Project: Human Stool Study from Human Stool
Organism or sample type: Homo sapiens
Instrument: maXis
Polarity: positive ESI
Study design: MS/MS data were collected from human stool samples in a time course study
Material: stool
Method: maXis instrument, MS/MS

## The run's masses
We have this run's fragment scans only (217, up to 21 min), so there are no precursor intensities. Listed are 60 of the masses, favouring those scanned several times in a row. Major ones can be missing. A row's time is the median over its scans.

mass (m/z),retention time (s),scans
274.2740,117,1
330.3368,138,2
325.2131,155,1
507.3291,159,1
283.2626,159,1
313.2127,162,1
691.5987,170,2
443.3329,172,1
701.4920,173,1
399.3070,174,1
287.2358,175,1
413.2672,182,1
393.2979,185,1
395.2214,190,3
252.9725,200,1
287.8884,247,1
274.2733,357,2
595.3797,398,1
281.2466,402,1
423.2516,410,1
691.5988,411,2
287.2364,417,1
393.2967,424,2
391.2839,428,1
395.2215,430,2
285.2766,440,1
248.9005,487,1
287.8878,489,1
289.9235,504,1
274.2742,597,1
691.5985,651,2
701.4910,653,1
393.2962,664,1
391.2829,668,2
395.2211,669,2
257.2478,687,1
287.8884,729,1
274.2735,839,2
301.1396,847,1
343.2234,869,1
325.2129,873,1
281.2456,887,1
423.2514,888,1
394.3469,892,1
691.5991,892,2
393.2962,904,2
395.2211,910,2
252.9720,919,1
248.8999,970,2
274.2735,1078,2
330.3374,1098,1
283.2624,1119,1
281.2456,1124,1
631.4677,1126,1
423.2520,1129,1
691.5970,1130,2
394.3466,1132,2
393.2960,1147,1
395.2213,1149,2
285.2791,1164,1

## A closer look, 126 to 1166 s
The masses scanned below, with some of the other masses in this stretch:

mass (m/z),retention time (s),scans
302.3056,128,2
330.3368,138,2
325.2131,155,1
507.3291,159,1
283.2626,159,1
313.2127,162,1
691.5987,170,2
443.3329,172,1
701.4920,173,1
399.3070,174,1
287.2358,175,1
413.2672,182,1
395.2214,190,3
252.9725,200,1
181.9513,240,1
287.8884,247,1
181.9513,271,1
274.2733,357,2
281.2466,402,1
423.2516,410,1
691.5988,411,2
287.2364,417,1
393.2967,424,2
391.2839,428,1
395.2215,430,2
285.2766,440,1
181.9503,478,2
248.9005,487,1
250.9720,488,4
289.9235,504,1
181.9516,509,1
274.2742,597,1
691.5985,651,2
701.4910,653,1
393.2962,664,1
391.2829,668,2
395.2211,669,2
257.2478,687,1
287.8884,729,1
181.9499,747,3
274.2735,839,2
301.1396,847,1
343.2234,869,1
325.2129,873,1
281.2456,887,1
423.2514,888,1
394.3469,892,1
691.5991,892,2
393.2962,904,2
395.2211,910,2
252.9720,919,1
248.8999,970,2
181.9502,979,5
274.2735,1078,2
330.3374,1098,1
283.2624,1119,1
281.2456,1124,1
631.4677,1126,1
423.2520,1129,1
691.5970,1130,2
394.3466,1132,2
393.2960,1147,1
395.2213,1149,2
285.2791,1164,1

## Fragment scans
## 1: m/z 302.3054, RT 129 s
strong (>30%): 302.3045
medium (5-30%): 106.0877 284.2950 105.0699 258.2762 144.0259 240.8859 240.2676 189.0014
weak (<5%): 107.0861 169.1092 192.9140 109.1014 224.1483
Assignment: Ion formula probably C18H40NO2+.

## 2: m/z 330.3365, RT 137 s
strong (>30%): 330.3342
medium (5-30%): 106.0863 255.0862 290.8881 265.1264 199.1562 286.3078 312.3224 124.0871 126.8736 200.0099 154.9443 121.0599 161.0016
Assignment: Ion formula probably C20H44NO2+.

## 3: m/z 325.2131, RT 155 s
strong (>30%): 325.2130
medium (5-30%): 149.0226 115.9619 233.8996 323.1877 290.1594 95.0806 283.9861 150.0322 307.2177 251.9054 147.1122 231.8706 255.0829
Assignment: The ion is C20H30NaO2+. This ion alone may not settle the call. Much of the strong signal is not assigned to this ion.

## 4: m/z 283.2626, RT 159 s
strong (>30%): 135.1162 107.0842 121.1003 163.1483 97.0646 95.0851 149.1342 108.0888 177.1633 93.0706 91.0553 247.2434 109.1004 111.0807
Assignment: The ion is C18H35O2+. This scan alone may not settle the call. Confidence 0.97.
Assigned peaks: 247.2434 = C18H31+ (loss of 2 H2O); 149.1342 = C11H17+; 135.1162 = C10H15+; 121.1003 = C9H13+; 111.0807 = C7H11O+; 109.1004 = C8H13+; 107.0842 = C8H11+; 97.0646 = C6H9O+; 95.0851 = C7H11+; 93.0706 = C7H9+; 91.0553 = C7H7+

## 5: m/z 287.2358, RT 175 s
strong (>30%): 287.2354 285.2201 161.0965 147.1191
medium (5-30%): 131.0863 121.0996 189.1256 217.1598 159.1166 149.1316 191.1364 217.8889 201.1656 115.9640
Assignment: Ion formula probably C20H31O+.

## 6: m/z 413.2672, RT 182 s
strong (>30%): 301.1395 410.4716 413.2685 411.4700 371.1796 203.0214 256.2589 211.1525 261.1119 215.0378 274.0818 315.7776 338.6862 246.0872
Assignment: Ion formula probably C24H38NaO4+. This ion alone may not settle the call.

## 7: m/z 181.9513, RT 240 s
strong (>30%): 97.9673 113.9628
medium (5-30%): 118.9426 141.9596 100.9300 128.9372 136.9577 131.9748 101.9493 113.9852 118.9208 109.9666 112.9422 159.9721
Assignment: Likely inorganic or metal-containing ion. Confidence 0.80.

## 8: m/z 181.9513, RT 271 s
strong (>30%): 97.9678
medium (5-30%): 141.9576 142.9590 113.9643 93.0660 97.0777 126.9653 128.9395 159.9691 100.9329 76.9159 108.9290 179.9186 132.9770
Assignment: Likely inorganic or metal-containing ion. This scan alone may not settle the call. Confidence 0.77.

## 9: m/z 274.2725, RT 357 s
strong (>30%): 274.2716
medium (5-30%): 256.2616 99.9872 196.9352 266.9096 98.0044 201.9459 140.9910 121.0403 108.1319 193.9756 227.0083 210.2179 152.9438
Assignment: Ion formula probably C16H36NO2+. This scan alone may not settle the call.

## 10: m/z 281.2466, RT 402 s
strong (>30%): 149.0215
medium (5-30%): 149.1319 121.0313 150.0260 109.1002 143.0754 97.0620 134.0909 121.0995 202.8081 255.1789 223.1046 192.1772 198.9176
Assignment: Ion formula probably C18H33O2+. Much of the strong signal is not assigned to this ion.

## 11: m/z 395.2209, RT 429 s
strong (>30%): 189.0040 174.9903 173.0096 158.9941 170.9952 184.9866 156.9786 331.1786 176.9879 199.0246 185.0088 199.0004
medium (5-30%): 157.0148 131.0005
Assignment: Likely metal adduct ion. This scan alone may not settle the call. Confidence 0.59.

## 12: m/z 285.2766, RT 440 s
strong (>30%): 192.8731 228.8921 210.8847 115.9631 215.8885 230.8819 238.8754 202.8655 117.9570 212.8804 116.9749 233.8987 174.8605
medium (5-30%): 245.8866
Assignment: Likely inorganic or metal-containing ion. Confidence 0.80.

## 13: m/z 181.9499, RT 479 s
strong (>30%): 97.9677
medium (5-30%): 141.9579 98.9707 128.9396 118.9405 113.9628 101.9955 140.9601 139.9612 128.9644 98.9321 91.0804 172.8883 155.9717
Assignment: Likely inorganic or metal-containing ion. This scan alone may not settle the call. Confidence 0.78.

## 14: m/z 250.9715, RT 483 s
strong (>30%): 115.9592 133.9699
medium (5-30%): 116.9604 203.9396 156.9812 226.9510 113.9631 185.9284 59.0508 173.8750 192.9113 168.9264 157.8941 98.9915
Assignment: Candidate ion formulas, none certain: C3H9O9P2+, score 0.15. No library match.

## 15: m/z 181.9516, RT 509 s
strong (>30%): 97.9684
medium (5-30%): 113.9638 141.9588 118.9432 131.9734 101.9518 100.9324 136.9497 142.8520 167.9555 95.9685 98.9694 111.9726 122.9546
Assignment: Likely inorganic or metal-containing ion. This scan alone may not settle the call. Confidence 0.76.

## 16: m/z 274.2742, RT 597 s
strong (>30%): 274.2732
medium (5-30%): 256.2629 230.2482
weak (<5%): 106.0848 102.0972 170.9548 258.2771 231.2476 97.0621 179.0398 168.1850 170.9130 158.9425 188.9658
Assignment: Ion formula probably C16H36NO2+.

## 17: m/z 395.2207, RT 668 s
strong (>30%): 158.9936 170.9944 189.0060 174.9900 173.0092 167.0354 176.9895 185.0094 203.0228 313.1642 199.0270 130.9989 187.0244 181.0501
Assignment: Likely metal adduct ion. This scan alone may not settle the call. Confidence 0.54.

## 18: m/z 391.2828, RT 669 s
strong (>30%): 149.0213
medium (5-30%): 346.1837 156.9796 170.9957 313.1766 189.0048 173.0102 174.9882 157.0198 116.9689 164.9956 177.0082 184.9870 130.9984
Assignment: Ion formula probably C24H39O4+. This scan alone may not settle the call. Much of the strong signal is not assigned to this ion.

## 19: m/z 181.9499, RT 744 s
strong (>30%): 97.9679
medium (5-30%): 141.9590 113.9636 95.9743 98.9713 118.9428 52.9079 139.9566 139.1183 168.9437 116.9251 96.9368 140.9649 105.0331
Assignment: Likely inorganic or metal-containing ion. This scan alone may not settle the call. Confidence 0.78.

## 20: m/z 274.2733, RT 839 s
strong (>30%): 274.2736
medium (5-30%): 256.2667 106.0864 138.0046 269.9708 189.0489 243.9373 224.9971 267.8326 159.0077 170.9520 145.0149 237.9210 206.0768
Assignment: Ion formula probably C16H36NO2+.

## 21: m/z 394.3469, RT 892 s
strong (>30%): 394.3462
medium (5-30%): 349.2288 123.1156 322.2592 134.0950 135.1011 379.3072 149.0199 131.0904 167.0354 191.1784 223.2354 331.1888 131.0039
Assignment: Ion formula probably C28H44N+. This scan alone may not settle the call.

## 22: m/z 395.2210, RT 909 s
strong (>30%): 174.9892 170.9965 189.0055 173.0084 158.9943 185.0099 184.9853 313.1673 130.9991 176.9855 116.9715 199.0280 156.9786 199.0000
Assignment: Likely metal adduct ion. This scan alone may not settle the call. Confidence 0.59.

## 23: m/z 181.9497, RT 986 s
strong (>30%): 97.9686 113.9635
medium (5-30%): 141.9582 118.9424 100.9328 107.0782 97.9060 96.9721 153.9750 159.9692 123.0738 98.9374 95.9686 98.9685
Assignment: Likely inorganic or metal-containing ion. This scan alone may not settle the call. Confidence 0.78.

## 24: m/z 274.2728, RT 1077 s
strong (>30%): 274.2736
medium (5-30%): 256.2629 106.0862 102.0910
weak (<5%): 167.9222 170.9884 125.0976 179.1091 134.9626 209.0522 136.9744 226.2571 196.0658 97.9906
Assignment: Ion formula probably C16H36NO2+.

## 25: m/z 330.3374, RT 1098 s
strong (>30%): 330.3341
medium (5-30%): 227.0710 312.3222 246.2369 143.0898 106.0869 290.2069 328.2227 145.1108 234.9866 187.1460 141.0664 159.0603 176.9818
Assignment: Ion formula probably C20H44NO2+. This scan alone may not settle the call.

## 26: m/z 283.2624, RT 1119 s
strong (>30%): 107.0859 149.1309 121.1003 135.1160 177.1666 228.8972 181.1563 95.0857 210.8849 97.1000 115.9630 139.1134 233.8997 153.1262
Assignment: The ion is C18H35O2+. Much of the strong signal is not assigned to this ion.

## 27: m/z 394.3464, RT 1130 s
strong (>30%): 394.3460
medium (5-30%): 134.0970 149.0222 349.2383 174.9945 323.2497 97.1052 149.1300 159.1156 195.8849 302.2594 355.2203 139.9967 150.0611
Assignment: Ion formula probably C28H44N+. This scan alone may not settle the call.

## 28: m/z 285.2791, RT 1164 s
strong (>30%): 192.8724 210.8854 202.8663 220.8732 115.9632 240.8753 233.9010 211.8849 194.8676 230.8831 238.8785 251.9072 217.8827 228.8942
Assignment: Likely inorganic or metal-containing ion. This scan alone may not settle the call. Confidence 0.72.

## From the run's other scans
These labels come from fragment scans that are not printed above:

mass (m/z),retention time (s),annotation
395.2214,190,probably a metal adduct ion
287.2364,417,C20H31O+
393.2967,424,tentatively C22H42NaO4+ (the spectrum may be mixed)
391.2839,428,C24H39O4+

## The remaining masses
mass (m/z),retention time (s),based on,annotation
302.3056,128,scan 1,tentatively C18H40NO2+
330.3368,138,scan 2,tentatively C20H44NO2+
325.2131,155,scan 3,probably C20H30NaO2+ (the spectrum may be mixed)
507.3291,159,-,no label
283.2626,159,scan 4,probably C18H35O2+
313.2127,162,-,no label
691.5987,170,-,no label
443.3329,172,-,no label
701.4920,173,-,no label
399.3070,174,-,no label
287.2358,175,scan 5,tentatively C20H31O+
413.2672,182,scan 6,tentatively C24H38NaO4+
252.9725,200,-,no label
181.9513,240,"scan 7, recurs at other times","probably an inorganic or metal-containing ion (perhaps background, or a peak's tail)"
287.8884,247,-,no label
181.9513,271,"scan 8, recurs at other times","probably an inorganic or metal-containing ion (perhaps background, or a peak's tail)"
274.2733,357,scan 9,tentatively C16H36NO2+
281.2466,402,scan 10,tentatively C18H33O2+ (the spectrum may be mixed)
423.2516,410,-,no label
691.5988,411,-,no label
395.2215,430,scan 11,probably a metal adduct ion
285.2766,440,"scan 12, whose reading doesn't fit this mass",no label
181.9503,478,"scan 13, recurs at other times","probably an inorganic or metal-containing ion (perhaps background, or a peak's tail)"
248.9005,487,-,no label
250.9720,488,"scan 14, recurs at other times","no label (perhaps background, or a peak's tail)"
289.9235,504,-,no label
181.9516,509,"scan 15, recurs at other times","probably an inorganic or metal-containing ion (perhaps background, or a peak's tail)"
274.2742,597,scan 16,tentatively C16H36NO2+
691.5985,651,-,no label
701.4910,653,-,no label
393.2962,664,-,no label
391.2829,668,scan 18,tentatively C24H39O4+ (the spectrum may be mixed)
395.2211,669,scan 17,probably a metal adduct ion
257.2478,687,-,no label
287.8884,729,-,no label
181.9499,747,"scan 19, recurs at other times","probably an inorganic or metal-containing ion (perhaps background, or a peak's tail)"
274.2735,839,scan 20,tentatively C16H36NO2+
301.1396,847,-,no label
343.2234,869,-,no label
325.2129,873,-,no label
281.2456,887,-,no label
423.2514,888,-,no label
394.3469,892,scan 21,tentatively C28H44N+
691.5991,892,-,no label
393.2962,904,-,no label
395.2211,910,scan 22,probably a metal adduct ion
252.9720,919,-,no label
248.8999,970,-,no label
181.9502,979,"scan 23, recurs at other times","probably an inorganic or metal-containing ion (perhaps background, or a peak's tail)"
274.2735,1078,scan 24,tentatively C16H36NO2+
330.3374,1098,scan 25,tentatively C20H44NO2+
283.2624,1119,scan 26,probably C18H35O2+ (the spectrum may be mixed)
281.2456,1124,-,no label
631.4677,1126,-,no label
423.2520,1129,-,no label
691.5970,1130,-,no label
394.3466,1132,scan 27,tentatively C28H44N+
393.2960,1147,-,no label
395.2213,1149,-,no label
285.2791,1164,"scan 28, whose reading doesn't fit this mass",no label